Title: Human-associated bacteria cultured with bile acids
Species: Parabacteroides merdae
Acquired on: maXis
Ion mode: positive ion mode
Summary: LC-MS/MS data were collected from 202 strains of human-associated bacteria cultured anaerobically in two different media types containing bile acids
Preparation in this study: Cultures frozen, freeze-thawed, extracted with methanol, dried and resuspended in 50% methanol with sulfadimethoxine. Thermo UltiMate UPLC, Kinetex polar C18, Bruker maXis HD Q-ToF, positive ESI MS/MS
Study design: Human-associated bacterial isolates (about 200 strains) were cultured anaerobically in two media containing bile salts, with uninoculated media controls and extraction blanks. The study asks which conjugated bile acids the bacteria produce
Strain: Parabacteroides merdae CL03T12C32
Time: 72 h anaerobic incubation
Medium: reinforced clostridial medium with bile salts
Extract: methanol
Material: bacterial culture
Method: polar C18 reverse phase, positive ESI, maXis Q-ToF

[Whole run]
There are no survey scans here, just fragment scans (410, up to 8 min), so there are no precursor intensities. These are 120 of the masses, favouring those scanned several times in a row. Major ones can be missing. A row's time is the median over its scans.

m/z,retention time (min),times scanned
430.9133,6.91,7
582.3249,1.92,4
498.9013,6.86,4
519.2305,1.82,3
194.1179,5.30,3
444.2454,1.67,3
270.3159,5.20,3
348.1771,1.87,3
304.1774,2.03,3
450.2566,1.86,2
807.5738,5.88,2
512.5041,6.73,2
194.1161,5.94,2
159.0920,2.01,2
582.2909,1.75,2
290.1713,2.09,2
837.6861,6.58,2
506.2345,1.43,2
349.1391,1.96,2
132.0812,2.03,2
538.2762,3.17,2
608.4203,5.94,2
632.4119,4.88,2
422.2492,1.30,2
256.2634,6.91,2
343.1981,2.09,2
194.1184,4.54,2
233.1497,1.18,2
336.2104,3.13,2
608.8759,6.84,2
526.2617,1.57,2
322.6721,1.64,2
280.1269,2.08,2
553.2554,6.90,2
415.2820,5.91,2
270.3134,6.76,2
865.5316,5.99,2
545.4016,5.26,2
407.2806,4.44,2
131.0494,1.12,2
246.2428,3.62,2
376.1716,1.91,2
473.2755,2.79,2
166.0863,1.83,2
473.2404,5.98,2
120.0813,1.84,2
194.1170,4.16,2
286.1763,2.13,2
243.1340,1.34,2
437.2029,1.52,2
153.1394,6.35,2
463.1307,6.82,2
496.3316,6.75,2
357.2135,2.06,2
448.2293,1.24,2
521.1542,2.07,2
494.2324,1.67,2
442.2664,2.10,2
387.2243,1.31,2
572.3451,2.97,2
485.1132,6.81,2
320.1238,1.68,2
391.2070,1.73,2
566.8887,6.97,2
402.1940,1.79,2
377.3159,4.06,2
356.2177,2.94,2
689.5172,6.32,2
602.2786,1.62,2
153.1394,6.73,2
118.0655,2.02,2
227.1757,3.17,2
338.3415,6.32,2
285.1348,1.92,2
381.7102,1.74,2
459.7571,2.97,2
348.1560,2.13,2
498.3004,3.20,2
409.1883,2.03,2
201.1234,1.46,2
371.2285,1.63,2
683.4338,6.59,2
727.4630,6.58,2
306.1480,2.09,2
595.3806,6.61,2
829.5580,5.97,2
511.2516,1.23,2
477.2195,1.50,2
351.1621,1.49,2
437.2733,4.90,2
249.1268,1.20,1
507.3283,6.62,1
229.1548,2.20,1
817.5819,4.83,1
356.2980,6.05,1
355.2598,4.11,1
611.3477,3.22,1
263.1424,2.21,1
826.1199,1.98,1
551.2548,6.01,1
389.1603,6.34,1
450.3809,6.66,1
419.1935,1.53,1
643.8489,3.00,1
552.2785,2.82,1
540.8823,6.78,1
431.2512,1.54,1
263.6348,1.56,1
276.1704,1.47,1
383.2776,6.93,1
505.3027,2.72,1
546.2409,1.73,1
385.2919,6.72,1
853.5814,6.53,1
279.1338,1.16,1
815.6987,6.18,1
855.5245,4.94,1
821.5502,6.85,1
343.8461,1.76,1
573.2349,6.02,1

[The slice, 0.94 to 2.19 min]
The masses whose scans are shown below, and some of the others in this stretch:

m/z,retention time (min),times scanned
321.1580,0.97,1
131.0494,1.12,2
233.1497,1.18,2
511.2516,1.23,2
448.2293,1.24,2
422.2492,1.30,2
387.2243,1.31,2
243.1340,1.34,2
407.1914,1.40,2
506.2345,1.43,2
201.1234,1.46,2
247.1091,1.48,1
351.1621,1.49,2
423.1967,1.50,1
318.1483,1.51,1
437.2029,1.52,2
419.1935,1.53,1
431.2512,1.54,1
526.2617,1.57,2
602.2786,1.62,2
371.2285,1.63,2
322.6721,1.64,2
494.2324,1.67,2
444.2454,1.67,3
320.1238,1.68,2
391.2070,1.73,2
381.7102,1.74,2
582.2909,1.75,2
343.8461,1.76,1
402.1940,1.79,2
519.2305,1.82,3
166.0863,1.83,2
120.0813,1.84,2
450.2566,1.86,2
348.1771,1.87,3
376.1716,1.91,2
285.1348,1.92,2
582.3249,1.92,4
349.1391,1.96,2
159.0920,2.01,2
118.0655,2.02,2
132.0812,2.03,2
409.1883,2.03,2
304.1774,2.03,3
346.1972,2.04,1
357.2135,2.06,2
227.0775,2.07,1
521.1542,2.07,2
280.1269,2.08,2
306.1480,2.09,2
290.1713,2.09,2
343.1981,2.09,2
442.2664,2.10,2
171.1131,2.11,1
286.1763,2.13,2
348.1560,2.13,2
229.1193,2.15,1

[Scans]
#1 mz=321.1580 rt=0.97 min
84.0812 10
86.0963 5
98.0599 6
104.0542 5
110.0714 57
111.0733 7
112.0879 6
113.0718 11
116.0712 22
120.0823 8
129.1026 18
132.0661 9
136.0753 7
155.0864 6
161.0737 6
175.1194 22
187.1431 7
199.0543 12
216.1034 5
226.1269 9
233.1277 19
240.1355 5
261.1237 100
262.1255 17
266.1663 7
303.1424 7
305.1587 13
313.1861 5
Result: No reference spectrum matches. No formula scored well. By mass alone: 155.0864 C12H11+, 132.0661 C5H10NO3+, 129.1026 C6H13N2O+, 116.0712 C5H10NO2+, 113.0718 C5H9N2O+, 86.0963 C5H12N+, 84.0812 C5H10N+.

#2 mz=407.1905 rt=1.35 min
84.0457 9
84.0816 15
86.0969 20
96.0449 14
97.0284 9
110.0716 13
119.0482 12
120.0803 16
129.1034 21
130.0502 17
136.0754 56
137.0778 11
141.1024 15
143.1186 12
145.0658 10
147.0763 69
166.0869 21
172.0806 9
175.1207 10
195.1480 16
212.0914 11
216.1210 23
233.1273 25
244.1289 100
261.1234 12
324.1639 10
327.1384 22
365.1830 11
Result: Ion formula probably C19H27N4O6+. A better scan would help confirm this. Estimated probability 0.73.
Annotated peaks: 365.1830 = C17H25N4O5+ loss of C2H2O; 261.1234 = C14H17N2O3+ loss of C5H10N2O3; 244.1289 = C10H18N3O4+ loss of C9H9NO2; 233.1273 = C13H17N2O2+ loss of C6H10N2O4; 212.0914 = C10H14NO4+ loss of C9H13N3O2; 195.1480 = C11H19N2O+; 166.0869 = C9H12NO2+; 147.0763 = C5H11N2O3+; 143.1186 = C7H15N2O+; 141.1024 = C7H13N2O+; 136.0754 = C8H10NO+; 130.0502 = C5H8NO3+; 120.0803 = C8H10N+; 119.0482 = C8H7O+; 110.0716 = C5H8N3+; 97.0284 = C5H5O2+; 96.0449 = C5H6NO+; 86.0969 = C5H12N+; 84.0816 = C5H10N+
Chance of each structure for C19H26N4O6 [M+H]+: Tyr-Pro-Gln, NC(=O)CCC(NC(=O)C1CCCN1C(=O)C(N)Cc1ccc(O)cc1)C(=O)O: 0.20; CC(NC(=O)C1CCCN1C(=O)C(N)Cc1ccc(O)cc1)C(=O)NCC(=O)O (in silico): 0.03; something else: 0.77

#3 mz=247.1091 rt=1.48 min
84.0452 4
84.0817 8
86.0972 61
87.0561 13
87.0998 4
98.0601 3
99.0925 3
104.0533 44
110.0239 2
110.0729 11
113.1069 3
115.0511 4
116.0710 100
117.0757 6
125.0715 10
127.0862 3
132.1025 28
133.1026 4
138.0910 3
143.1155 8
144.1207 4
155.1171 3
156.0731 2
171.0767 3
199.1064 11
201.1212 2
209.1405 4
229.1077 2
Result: Ion formula probably C13H15N2O3+. A better scan would help confirm this.

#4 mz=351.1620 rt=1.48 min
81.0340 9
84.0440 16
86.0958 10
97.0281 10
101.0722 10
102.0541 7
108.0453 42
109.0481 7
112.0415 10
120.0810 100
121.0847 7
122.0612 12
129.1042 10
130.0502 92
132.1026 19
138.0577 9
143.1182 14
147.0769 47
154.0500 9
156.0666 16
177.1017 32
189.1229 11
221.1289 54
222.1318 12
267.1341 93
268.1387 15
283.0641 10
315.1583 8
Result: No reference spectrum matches. No formula scored well. By mass alone: 154.0500 C7H8NO3+, 143.1182 C7H15N2O+, 132.1026 C6H14NO2+, 130.0502 C5H8NO3+, 120.0810 C8H10N+, 108.0453 C6H6NO+, 102.0541 C4H8NO2+, 86.0958 C5H12N+, 84.0440 C4H6NO+, 81.0340 C5H5O+. Possible markers: 120.0810 (phenylalanine immonium), 84.0440 (glutamate or glutamine fragment).

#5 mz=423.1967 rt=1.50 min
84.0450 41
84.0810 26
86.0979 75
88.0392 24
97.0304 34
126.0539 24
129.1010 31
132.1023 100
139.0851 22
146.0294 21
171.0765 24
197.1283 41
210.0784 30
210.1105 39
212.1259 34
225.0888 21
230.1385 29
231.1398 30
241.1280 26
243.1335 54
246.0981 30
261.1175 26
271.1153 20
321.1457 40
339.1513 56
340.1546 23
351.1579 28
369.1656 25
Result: Likely formula C17H30N2O10 ([M+H]+, ion C17H31N2O10+). A better scan would help confirm this. Estimated probability 0.83.
Annotated peaks: 369.1656 = C17H25N2O7+ loss of 3 H2O; 321.1457 = C16H21N2O5+; 246.0981 = C10H16NO6+ loss of C7H15NO4; 243.1335 = C11H19N2O4+ loss of C6H12O6; 241.1280 = C9H21O7+ loss of C8H10N2O3; 230.1385 = C11H20NO4+ loss of C6H11NO6; 210.0784 = C13H10N2O+•; 197.1283 = C10H17N2O2+; 171.0765 = C7H11N2O3+; 132.1023 = C6H14NO2+; 88.0392 = C3H6NO2+; 84.0810 = C5H10N+; 84.0450 = C4H6NO+

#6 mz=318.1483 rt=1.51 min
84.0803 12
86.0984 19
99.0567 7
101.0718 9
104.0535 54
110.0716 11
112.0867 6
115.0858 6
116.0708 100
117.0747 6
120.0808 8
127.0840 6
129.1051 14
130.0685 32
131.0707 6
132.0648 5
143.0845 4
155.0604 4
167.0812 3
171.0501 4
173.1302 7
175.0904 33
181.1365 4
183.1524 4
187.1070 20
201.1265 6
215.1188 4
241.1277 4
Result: Tentatively Met-Ala-Pro, CSCCC(N)C(=O)NC(C)C(=O)N1CCCC1C(=O)O or a related isomer (C13H23N3O4S, [M+H]+). Estimated probability 0.59.
Annotated peaks: 187.1070 = C8H15N2O3+ loss of C5H9NOS; 175.0904 = C7H15N2OS+ loss of C6H9NO3; 143.0845 = C11H11+; 132.0648 = C5H10NO3+ loss of C8H14N2OS; 130.0685 = C6H12NS+ loss of C7H12N2O4; 120.0808 = C8H10N+ loss of C5H14N2O4S; 116.0708 = C5H10NO2+; 115.0858 = C5H11N2O+; 112.0867 = C5H10N3+; 110.0716 = C5H8N3+; 104.0535 = C4H10NS+; 101.0718 = C4H9N2O+; 84.0803 = C5H10N+

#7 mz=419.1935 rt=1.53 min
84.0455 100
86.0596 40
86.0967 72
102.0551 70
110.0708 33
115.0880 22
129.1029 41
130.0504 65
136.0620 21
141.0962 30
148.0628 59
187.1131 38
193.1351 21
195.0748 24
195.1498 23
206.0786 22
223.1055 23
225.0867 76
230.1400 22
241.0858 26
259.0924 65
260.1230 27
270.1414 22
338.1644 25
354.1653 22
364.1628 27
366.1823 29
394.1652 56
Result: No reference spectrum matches. No formula scored well. By mass alone: 130.0504 C5H8NO3+, 129.1029 C6H13N2O+, 110.0708 C5H8N3+, 102.0551 C4H8NO2+, 86.0967 C5H12N+, 86.0596 C4H8NO+. Possible markers: 110.0708 (histidine immonium), 86.0967 (leucine or isoleucine immonium).

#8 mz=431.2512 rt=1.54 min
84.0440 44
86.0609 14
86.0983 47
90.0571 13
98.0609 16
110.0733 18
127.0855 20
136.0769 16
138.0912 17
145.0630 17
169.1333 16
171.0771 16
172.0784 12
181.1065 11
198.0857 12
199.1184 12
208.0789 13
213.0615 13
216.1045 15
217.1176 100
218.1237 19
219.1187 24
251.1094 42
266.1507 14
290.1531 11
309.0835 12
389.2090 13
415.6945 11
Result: Likely formula C19H34N4O7 ([M+H]+, ion C19H35N4O7+). Estimated probability 0.86. Class: Polypeptides. A better scan would help confirm this.
Annotated peaks: 266.1507 = C13H20N3O3+ loss of C6H15NO4; 217.1176 = C9H17N2O4+; 213.0615 = C7H9N4O4+; 199.1184 = C8H15N4O2+; 181.1065 = C7H17O5+; 171.0771 = C7H11N2O3+; 169.1333 = C9H17N2O+; 145.0630 = C8H7N3+•; 138.0912 = C8H12NO+; 98.0609 = C5H8NO+; 86.0609 = C4H8NO+; 84.0440 = C4H6NO+
Chance of each structure for C19H34N4O7 [M+H]+: CC(C)CC(N)C(=O)NC(C(=O)N1CCCC1C(=O)NC(C(=O)O)C(C)O)C(C)O (in silico): 0.06; CCC(C)C(N)C(=O)NC(C(=O)N1CCCC1C(=O)NC(C(=O)O)C(C)O)C(C)O (in silico): 0.05; something else: 0.89

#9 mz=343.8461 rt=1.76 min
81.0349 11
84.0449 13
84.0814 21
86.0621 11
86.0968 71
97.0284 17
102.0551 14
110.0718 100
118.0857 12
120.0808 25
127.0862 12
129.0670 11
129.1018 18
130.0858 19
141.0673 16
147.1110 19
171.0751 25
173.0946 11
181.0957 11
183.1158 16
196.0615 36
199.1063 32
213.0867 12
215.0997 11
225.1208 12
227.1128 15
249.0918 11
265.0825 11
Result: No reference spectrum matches. No formula scored well. By mass alone: 120.0808 C8H10N+, 118.0857 C5H12NO2+, 102.0551 C4H8NO2+, 86.0968 C5H12N+, 84.0814 C5H10N+, 84.0449 C4H6NO+. Possible markers: 120.0808 (phenylalanine immonium), 86.0968 (leucine or isoleucine immonium), 84.0814 (lysine or pipecolate immonium).

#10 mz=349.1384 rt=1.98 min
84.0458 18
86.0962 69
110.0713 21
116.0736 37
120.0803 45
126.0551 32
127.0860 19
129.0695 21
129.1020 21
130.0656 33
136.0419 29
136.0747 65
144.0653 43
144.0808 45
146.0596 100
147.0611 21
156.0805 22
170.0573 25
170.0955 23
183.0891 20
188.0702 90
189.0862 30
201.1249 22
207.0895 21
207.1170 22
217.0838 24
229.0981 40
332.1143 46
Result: Ion formula probably C17H21N2O6+. Estimated probability 0.52.
Annotated peaks: 332.1143 = C17H18NO6+ loss of NH3; 229.0981 = C13H13N2O2+ loss of C4H8O4; 207.1170 = C16H15+ loss of CH6N2O6; 207.0895 = C11H13NO3+•; 189.0862 = C7H13N2O4+ loss of C10H8O2; 188.0702 = C11H10NO2+ loss of C6H11NO4; 183.0891 = C9H13NO3+•; 170.0955 = C12H12N+ loss of C5H9NO6; 170.0573 = C8H10O4+•; 156.0805 = C11H10N+ loss of C6H11NO6; 146.0596 = C9H8NO+; 144.0808 = C10H10N+; 144.0653 = C6H10NO3+; 136.0747 = C8H10NO+; 130.0656 = C9H8N+; 129.1020 = C6H13N2O+; 129.0695 = C10H9+; 127.0860 = C6H11N2O+; 126.0551 = C6H8NO2+; 120.0803 = C8H10N+; 86.0962 = C5H12N+

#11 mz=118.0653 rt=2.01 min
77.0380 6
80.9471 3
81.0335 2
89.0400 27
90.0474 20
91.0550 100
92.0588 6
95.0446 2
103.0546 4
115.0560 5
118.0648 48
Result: The ion is C8H8N+. A better scan would help confirm this. Estimated probability 0.98.
Annotated peaks: 118.0648 = C8H8N+ (precursor); 91.0550 = C7H7+ loss of HCN; 77.0380 = C6H5+ loss of C2H3N

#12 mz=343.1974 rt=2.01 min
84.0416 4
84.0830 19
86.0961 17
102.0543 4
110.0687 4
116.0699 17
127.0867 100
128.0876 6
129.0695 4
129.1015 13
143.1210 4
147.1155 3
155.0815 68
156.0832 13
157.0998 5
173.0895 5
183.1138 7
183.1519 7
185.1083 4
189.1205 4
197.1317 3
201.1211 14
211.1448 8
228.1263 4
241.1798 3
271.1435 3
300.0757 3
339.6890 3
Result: Ion formula probably C15H27N4O5+. Estimated probability 0.83.
Annotated peaks: 211.1448 = C11H19N2O2+ loss of C4H8N2O3; 183.1138 = C9H15N2O2+ loss of C6H12N2O3; 155.0815 = C7H11N2O2+ loss of C8H16N2O3; 129.1015 = C6H13N2O+; 129.0695 = C10H9+; 127.0867 = C6H11N2O+; 116.0699 = C5H10NO2+; 102.0543 = C4H8NO2+; 86.0961 = C5H12N+
Chance of each structure for C15H26N4O5 [M+H]+: CC(C)CC(NC(=O)CNC(=O)C1CCCN1C(=O)CN)C(=O)O: 0.08; CC(C)CC1NC(=O)CNC(=O)C(CCN)NC(=O)C(C)OC1=O (in silico): 0.05; something else: 0.87

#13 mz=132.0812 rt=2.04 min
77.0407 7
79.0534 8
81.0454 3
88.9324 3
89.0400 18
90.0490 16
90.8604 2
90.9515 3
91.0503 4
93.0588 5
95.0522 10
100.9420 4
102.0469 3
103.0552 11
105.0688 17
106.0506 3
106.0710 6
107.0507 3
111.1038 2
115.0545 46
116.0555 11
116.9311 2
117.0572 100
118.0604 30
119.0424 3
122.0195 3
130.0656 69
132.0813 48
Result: The ion is C9H10N+. A better scan would help confirm this.

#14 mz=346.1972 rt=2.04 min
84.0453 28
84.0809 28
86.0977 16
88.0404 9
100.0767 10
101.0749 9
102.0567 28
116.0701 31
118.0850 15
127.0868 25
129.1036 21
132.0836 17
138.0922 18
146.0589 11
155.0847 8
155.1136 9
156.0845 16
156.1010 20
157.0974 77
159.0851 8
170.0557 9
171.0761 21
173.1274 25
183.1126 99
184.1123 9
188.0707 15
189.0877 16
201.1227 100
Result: Tentatively Glu-Val-Val, CC(C)C(NC(=O)C(NC(=O)C(N)CCC(=O)O)C(C)C)C(=O)O or a related isomer (C15H27N3O6, [M+H]+). Estimated probability 0.50.
Annotated peaks: 201.1227 = C9H17N2O3+ loss of C6H11NO3; 189.0877 = C7H13N2O4+ loss of C8H15NO2; 188.0707 = C11H10NO2+; 184.1123 = C13H14N+; 183.1126 = C9H15N2O2+ loss of C6H13NO4; 173.1274 = C8H17N2O2+ loss of C7H11NO4; 171.0761 = C7H11N2O3+ loss of C8H17NO3; 170.0557 = C6H8N3O3+ loss of C9H20O3; 157.0974 = C7H13N2O2+ loss of C8H15NO4; 156.1010 = C8H14NO2+ loss of C7H14N2O4; 155.0847 = C12H11+; 138.0922 = C8H12NO+; 127.0868 = C6H11N2O+; 116.0701 = C5H10NO2+; 84.0809 = C5H10N+; 84.0453 = C4H6NO+
Chance of each structure for C15H27N3O6 [M+H]+: Glu-Val-Val, CC(C)C(NC(=O)C(NC(=O)C(N)CCC(=O)O)C(C)C)C(=O)O: 0.10; something else: 0.90

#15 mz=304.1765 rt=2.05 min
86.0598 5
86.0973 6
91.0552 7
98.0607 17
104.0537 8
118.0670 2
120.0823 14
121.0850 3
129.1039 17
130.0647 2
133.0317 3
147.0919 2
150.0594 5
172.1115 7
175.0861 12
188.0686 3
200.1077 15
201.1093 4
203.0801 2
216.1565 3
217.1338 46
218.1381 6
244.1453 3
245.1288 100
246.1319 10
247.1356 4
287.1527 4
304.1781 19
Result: Likely N=C(N)NCCCC1NC(=O)C(Cc2ccccc2)NC1=O or a close isomer (C15H21N5O2, [M+H]+). Estimated probability 0.73.
Annotated peaks: 304.1781 = C15H22N5O2+ (precursor); 245.1288 = C14H17N2O2+ loss of CH5N3; 217.1338 = C13H17N2O+ loss of C2H5N3O; 200.1077 = C13H14NO+ loss of C2H8N4O; 175.0861 = C10H11N2O+ loss of C5H11N3O; 172.1115 = C12H14N+ loss of C3H8N4O2; 98.0607 = C5H8NO+; 86.0973 = C5H12N+; 86.0598 = C4H8NO+

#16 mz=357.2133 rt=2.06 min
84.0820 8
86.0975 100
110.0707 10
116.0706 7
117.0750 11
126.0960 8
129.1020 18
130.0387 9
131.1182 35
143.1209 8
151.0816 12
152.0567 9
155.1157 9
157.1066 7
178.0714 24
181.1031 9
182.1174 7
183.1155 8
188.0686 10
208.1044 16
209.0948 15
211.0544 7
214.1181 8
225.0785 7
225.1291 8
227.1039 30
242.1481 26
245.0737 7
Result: Likely formula C16H28N4O5 ([M+H]+, ion C16H29N4O5+). Estimated probability 0.93. Class: Carboxylic acids and derivatives. A better scan would help confirm this.
Annotated peaks: 227.1039 = C10H15N2O4+ loss of C6H14N2O; 214.1181 = C9H16N3O3+ loss of C7H13NO2; 209.0948 = C13H11N3+•; 182.1174 = C10H16NO2+ loss of C6H13N3O3; 178.0714 = C6H12NO5+ loss of C10H17N3; 131.1182 = C6H15N2O+; 129.1020 = C6H13N2O+; 116.0706 = C5H10NO2+; 110.0707 = C5H8N3+

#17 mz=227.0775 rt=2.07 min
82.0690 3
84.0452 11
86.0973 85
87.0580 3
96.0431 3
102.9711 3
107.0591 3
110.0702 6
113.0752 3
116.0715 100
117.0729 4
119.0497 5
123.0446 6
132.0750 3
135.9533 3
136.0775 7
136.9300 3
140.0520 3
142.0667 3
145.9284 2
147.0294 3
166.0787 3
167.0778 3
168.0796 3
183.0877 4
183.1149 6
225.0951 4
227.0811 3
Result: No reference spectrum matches. No formula scored well. By mass alone: 116.0715 C5H10NO2+, 84.0452 C4H6NO+.

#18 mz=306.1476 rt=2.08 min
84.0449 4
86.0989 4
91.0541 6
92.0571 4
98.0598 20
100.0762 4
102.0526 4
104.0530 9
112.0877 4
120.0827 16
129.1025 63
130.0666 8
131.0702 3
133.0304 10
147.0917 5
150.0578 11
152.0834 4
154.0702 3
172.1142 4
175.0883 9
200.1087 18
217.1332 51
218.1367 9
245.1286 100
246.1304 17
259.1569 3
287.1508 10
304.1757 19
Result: Ion formula probably C12H24N3O4S+. A better scan would help confirm this.

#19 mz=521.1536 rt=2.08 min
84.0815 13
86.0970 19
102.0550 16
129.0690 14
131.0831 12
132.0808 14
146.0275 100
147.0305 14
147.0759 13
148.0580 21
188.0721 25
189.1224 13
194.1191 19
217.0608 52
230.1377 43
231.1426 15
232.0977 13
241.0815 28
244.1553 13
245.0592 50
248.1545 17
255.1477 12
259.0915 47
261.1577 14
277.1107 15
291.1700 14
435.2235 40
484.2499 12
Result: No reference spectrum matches. No formula scored well. By mass alone: 147.0759 C5H11N2O3+, 132.0808 C9H10N+, 129.0690 C10H9+, 102.0550 C4H8NO2+, 86.0970 C5H12N+, 84.0815 C5H10N+. Possible markers: 86.0970 (leucine or isoleucine immonium).

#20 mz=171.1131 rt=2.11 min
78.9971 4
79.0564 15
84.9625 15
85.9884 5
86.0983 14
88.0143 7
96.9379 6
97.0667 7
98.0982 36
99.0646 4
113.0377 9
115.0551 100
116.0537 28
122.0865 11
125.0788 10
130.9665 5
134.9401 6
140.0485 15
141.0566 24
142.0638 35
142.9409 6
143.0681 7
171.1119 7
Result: Ion formula probably C8H15N2O2+. Some main peaks are unassigned, so the spectrum may be mixed.

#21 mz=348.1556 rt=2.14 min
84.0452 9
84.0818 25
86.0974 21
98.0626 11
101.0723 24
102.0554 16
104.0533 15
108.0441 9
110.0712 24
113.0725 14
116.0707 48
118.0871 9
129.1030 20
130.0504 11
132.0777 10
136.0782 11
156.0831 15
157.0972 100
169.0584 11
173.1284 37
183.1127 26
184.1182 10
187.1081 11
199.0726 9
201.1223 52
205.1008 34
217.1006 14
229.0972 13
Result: Ion formula probably C17H22N3O5+. Estimated probability 0.53.
Annotated peaks: 229.0972 = C13H13N2O2+ loss of C4H9NO3; 205.1008 = C16H13+; 201.1223 = C9H17N2O3+ loss of C8H5NO2; 187.1081 = C8H15N2O3+ loss of C9H7NO2; 183.1127 = C9H15N2O2+ loss of C8H7NO3; 173.1284 = C8H17N2O2+ loss of C9H5NO3; 157.0972 = C7H13N2O2+ loss of C10H9NO3; 130.0504 = C5H8NO3+; 129.1030 = C6H13N2O+; 118.0871 = C5H12NO2+; 116.0707 = C5H10NO2+; 110.0712 = C5H8N3+; 108.0441 = C6H6NO+; 102.0554 = C4H8NO2+; 84.0452 = C4H6NO+

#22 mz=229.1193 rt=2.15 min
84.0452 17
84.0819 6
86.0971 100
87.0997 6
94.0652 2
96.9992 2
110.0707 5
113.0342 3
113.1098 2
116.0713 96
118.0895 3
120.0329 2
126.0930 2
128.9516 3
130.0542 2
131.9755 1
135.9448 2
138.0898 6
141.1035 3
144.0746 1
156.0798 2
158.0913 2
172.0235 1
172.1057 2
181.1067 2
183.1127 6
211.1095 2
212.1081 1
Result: Likely formula C10H16N2O4 ([M+H]+, ion C10H17N2O4+). Estimated probability 0.76. Class: Carboxylic acids and derivatives.
Annotated peaks: 183.1127 = C9H15N2O2+ loss of CH2O2; 116.0713 = C5H10NO2+ loss of C5H7NO2; 86.0971 = C5H12N+ loss of C5H5NO4; 84.0452 = C4H6NO+ loss of C6H11NO3

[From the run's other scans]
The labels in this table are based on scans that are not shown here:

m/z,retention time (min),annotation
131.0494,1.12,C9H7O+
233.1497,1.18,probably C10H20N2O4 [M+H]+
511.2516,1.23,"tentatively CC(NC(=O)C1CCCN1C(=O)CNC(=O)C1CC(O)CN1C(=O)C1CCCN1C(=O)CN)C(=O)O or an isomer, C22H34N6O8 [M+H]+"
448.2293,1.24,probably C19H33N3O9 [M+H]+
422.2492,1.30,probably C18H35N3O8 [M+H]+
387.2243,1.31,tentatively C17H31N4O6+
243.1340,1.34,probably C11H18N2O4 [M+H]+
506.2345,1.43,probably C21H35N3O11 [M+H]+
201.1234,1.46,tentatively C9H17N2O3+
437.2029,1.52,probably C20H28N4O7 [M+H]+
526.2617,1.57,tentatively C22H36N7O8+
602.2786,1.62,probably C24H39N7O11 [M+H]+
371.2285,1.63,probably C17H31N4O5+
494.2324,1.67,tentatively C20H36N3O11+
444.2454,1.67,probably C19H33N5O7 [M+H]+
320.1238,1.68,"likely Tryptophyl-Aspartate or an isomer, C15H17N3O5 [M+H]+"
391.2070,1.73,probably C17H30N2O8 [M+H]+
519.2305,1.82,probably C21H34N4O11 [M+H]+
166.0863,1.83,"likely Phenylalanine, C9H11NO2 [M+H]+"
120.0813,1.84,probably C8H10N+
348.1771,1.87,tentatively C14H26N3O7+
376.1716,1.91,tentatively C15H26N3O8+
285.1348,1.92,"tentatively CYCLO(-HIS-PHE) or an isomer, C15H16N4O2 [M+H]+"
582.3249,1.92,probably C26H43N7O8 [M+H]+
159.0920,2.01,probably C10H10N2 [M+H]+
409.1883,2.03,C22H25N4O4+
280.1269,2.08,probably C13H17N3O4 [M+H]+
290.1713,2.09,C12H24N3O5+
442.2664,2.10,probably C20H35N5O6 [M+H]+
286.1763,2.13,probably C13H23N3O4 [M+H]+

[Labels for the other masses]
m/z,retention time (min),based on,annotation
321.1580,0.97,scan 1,no label
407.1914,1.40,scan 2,tentatively C19H27N4O6+
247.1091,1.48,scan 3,tentatively C13H15N2O3+
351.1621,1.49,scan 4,no label
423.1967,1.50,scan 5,probably C17H30N2O10 [M+H]+
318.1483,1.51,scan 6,"tentatively Met-Ala-Pro or an isomer, C13H23N3O4S [M+H]+"
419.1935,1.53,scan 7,no label
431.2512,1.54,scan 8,probably C19H34N4O7 [M+H]+
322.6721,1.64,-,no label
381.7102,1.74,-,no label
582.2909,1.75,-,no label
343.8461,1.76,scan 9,no label
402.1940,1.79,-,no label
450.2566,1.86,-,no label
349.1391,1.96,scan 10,tentatively C17H21N2O6+
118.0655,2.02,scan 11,probably C8H8N+
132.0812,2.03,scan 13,probably C9H10N+
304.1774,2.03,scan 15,"likely N=C(N)NCCCC1NC(=O)C(Cc2ccccc2)NC1=O or an isomer, C15H21N5O2 [M+H]+"
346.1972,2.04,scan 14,"tentatively Glu-Val-Val or an isomer, C15H27N3O6 [M+H]+"
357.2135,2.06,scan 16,probably C16H28N4O5 [M+H]+
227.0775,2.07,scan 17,no label
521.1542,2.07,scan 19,no label
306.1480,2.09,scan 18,tentatively C12H24N3O4S+
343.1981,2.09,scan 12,tentatively C15H27N4O5+
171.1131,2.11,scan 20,tentatively C8H15N2O2+ (the spectrum may be mixed)
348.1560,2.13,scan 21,tentatively C17H22N3O5+
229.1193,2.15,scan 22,probably C10H16N2O4 [M+H]+